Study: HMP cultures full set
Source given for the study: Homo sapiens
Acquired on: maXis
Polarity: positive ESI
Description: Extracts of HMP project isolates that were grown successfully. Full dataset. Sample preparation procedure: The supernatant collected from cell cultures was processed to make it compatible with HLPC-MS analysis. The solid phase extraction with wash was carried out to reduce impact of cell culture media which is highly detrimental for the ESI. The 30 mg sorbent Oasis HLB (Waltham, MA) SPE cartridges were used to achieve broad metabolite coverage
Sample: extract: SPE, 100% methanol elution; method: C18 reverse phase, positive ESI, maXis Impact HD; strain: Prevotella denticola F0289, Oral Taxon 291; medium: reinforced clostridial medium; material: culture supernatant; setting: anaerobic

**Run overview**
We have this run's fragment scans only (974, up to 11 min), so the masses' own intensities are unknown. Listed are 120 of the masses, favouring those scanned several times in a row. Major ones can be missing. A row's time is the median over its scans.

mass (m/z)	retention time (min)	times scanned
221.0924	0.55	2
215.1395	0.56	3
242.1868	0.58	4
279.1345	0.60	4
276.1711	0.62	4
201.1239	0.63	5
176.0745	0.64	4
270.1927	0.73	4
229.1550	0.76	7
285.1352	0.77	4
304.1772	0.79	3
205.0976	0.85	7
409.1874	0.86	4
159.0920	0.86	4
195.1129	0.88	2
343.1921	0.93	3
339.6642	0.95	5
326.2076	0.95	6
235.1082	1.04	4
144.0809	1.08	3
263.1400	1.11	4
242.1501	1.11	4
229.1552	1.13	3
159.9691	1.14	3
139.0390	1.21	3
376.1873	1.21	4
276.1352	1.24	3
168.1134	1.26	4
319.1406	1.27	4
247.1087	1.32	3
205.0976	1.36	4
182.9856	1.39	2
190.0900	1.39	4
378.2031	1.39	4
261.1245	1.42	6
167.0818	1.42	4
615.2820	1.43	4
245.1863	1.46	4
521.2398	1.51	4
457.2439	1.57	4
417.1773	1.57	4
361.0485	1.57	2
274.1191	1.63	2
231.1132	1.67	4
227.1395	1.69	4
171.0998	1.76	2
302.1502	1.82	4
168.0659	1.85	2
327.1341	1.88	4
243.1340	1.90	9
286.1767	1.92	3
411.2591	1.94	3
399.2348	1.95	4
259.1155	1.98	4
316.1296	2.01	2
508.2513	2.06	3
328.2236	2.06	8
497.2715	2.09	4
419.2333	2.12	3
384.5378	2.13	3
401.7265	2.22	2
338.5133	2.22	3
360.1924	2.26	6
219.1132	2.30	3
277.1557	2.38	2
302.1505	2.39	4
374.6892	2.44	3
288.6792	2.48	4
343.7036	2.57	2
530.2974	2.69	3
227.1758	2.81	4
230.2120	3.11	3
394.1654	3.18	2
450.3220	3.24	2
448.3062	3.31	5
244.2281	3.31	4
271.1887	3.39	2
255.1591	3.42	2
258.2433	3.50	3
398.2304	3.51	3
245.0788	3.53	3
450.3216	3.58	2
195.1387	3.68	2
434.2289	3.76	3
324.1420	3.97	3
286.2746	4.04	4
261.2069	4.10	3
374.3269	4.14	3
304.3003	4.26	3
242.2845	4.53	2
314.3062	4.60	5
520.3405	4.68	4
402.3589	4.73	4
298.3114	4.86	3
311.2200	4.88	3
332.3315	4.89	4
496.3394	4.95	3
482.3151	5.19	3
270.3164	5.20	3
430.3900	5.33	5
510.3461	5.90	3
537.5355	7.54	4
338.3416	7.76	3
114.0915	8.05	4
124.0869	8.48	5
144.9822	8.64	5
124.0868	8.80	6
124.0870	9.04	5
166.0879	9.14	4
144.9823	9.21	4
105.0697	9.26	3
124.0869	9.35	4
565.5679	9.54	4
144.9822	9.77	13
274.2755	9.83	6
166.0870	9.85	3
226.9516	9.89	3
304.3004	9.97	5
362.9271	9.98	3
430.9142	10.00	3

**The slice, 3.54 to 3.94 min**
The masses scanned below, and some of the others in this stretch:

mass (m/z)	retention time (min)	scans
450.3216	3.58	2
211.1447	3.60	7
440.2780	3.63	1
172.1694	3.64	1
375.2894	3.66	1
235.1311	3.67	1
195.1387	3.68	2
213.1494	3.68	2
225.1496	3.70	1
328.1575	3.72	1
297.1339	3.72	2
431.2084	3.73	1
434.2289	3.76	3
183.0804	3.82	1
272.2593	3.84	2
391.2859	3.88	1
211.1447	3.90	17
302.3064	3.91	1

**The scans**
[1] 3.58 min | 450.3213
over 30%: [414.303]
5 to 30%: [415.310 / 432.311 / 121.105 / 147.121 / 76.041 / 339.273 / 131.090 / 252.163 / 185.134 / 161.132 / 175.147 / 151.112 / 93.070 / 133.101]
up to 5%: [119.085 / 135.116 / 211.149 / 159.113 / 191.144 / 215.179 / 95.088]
Composition C26H44NO5+; not identified further.

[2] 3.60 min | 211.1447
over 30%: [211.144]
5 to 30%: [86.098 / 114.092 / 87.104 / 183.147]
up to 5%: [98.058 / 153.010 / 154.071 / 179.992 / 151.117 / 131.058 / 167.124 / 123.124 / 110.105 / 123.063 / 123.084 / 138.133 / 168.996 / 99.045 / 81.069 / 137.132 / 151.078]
Best ion formula, uncertain: C11H19N2O2+.

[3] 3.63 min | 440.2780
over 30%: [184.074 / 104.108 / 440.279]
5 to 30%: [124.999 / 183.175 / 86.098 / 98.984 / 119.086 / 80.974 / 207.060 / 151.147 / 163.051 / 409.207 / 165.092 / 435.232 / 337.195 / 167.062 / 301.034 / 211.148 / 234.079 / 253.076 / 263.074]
Level 3: LPC 12:0 | C20H42NO7P | [M+H]+.
Assigned peaks:
  80.974: H2O3P+
  98.984: H4O4P+
  104.108: C5H14NO+
  119.086: C9H11+
  124.999: C2H6O4P+
  151.147: C11H19+
  163.051: C6H12O3P+
  183.175: C12H23O+
  211.148: C16H19+
  440.279: precursor

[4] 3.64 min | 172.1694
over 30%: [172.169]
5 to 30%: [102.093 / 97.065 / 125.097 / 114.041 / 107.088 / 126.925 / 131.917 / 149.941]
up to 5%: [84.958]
Best ion formula, uncertain: C10H22NO+.

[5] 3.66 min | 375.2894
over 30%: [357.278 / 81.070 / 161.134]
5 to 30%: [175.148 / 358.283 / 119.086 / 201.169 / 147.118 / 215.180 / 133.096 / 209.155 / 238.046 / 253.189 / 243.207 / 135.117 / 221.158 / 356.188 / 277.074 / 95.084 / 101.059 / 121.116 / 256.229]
Composition C24H39O3+; not identified further. Likely class: Steroids and steroid derivatives.
Assigned peaks:
  81.070: C6H9+
  95.084: C7H11+
  101.059: C5H9O2+
  119.086: C9H11+
  135.117: C10H15+
  175.148: C13H19+
  215.180: C16H23+ (loss of C8H16O3)
  357.278: C24H37O2+ (loss of H2O)

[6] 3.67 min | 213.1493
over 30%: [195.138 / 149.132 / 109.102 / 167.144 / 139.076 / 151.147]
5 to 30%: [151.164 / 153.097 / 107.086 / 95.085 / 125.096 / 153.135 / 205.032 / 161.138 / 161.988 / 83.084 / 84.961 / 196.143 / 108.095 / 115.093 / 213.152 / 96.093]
Likely formula C12H20O3 ([M+H]+, ion C12H21O3+).
Assigned peaks:
  95.085: C7H11+ (loss of C5H10O3)
  107.086: C8H11+ (loss of C4H10O3)
  109.102: C8H13+ (loss of C4H8O3)
  125.096: C8H13O+ (loss of C4H8O2)
  139.076: C8H11O2+ (loss of C4H10O)
  149.132: C11H17+ (loss of CH2O2 + H2O)
  151.147: C11H19+ (loss of CH2O3)
  195.138: C12H19O2+ (loss of H2O)

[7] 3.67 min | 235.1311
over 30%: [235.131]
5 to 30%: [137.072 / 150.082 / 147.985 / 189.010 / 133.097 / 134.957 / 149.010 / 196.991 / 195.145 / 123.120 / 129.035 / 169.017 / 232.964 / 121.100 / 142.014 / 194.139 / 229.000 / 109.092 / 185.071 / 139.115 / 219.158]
Comes out with scan 6, and the two masses fit one molecule, C12H20O3, as [M+H]+ there and [M+Na]+ here. So this ion is probably C12H20NaO3+.

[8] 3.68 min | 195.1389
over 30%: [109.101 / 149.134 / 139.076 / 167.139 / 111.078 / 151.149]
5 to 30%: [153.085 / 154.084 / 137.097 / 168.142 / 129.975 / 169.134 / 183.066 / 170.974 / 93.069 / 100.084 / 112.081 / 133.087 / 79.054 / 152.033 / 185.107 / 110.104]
Elutes with scan 6, and together they fit one molecule, C12H20O3, as [M+H]+ there and [M+H-H2O]+ here. That would make the ion C12H19O2+.

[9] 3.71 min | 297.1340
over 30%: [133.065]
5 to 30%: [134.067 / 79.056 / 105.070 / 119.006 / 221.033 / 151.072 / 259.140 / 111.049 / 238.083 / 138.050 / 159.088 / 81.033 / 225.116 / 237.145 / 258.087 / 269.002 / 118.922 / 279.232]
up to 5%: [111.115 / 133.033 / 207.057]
Likely formula C15H20O6 ([M+H]+, ion C15H21O6+). A better scan would help confirm this.
Assigned peaks:
  81.033: C5H5O+
  105.070: C8H9+ (loss of C7H12O6)
  133.065: C9H9O+ (loss of C6H12O5)

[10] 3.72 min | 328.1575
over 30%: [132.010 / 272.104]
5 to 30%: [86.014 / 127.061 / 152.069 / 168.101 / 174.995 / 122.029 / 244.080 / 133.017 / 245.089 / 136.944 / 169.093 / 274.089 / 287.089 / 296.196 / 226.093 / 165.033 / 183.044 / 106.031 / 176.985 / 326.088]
No formula scored well. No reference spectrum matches.

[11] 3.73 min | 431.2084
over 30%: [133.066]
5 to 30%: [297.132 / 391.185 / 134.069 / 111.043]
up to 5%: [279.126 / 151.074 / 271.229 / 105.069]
Likely formula C24H30O7 ([M+H]+, ion C24H31O7+). Likely class: Benzene and substituted derivatives.
Assigned peaks:
  111.043: C6H7O2+
  133.066: C9H9O+
  297.132: C15H21O6+ (loss of C9H10O)

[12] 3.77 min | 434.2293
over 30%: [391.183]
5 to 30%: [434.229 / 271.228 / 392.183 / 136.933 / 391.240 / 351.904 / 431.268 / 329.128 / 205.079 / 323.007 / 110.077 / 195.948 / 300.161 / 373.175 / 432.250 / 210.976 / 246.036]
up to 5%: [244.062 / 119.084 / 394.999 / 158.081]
Probably LPE 13:0, C18H38NO7P, as [M+Na]+.
Assigned peaks:
  158.081: C7H12NO3+
  271.228: C16H31O3+ (loss of C2H7NNaO4P)
  373.175: C16H31NaO6P+ (loss of C2H7NO)
  391.183: C16H33NaO7P+ (loss of C2H5N)
  434.229: precursor

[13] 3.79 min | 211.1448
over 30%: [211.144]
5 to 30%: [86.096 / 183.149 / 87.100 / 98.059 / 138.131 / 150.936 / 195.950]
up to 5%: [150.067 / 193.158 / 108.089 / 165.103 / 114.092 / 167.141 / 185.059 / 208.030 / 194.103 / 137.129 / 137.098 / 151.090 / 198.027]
[M+H]+ of C11H18N2O2; a weak lead is Cyclo(proline-leucine), CC(C)CC1NC(=O)C2CCCN2C1=O or something close to it.

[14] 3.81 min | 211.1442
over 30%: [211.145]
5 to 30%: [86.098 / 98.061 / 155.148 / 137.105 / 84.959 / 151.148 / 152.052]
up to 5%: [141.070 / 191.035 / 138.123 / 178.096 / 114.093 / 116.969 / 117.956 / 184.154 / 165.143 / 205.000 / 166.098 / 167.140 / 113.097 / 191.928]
Composition C11H19N2O2+; not identified further. A better scan would help confirm this.

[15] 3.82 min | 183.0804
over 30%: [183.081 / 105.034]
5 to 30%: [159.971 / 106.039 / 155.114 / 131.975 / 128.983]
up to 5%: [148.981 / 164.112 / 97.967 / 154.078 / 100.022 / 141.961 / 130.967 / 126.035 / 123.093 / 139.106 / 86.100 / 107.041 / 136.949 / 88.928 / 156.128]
Likely formula C13H10O ([M+H]+, ion C13H11O+).
Structure candidates for C13H10O [M+H]+, most likely first:
  Benzophenone, O=C(c1ccccc1)c1ccccc1 (0.43)
  Atractylodin, CC=CC#CC#CC=Cc1ccco1 (0.04)
  not listed (0.53)
Assigned peaks:
  105.034: C7H5O+ (loss of C6H6)
  183.081: precursor

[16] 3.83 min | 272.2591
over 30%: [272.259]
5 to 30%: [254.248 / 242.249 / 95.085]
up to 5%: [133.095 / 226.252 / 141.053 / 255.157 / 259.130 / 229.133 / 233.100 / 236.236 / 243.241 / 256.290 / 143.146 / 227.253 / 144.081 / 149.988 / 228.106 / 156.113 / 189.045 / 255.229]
Likely formula C16H33NO2 ([M+H]+, ion C16H34NO2+).

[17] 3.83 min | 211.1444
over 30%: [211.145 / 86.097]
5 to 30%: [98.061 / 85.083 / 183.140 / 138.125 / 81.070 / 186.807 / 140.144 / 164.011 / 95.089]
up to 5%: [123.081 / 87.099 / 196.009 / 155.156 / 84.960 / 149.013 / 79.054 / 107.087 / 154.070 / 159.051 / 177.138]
Likely formula C11H18N2O2 ([M+H]+, ion C11H19N2O2+). Likely class: Carboxylic acids and derivatives.
Structure candidates for C11H18N2O2 [M+H]+, most likely first:
  Cyclo(proline-leucine), CC(C)CC1NC(=O)C2CCCN2C1=O (0.16)
  not listed (0.84)
Assigned peaks:
  79.054: C6H7+ (loss of C5H12N2O2)
  81.070: C6H9+ (loss of C5H10N2O2)
  86.097: C5H12N+ (loss of C6H7NO2)
  98.061: C5H8NO+ (loss of C6H11NO)
  123.081: C8H11O+ (loss of C3H8N2O)
  140.144: C9H18N+ (loss of C2HNO2)
  211.145: precursor

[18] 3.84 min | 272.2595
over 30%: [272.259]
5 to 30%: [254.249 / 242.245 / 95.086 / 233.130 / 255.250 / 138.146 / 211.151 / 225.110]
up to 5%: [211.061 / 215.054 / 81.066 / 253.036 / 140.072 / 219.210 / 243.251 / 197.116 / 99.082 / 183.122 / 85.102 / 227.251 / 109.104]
Composition C16H34NO2+; not identified further.

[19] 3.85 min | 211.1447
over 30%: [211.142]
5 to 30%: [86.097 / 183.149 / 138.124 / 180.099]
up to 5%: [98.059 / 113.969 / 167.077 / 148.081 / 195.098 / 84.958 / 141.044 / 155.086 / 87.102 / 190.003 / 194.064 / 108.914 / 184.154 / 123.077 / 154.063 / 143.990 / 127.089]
Likely formula C11H18N2O2 ([M+H]+, ion C11H19N2O2+).

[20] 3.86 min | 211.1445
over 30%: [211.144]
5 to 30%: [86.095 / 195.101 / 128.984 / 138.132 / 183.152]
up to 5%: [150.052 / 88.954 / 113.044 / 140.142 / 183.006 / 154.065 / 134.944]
Likely formula C11H18N2O2 ([M+H]+, ion C11H19N2O2+).

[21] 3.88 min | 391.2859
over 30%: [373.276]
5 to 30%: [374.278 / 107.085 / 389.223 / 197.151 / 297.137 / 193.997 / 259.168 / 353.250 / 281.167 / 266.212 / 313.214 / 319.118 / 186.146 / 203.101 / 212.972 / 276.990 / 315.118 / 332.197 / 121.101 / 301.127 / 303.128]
Likely formula C24H38O4 ([M+H]+, ion C24H39O4+).

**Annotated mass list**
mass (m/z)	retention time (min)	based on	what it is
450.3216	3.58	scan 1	probably C26H44NO5+
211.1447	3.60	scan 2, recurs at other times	tentatively C11H19N2O2+ (perhaps background, or a peak's tail)
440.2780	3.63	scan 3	LPC 12:0, C20H42NO7P [M+H]+
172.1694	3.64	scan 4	tentatively C10H22NO+
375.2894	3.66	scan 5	C24H39O3+
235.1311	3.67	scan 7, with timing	probably [M+Na]+ of the molecule that gives 213.1494 (C12H20O3)
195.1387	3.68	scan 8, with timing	probably [M+H-H2O]+ of the molecule that gives 213.1494 (C12H20O3)
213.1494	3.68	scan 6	probably C12H20O3 [M+H]+
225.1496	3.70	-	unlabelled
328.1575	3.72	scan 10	unlabelled
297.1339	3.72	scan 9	probably C15H20O6 [M+H]+
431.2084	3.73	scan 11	probably C24H30O7 [M+H]+
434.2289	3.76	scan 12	likely LPE 13:0, C18H38NO7P [M+Na]+, often an added standard
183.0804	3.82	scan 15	probably C13H10O [M+H]+
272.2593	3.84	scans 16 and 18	probably C16H33NO2 [M+H]+
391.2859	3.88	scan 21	probably C24H38O4 [M+H]+
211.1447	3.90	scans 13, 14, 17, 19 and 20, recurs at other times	tentatively Cyclo(proline-leucine) or an isomer, C11H18N2O2 [M+H]+ (perhaps background, or a peak's tail)
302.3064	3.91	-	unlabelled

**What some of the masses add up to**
- At 3.68 min, 3 masses probably come from one molecule, C12H20O3: 213.1494 [M+H]+, 235.1311 [M+Na]+ and 195.1387 [M+H-H2O]+.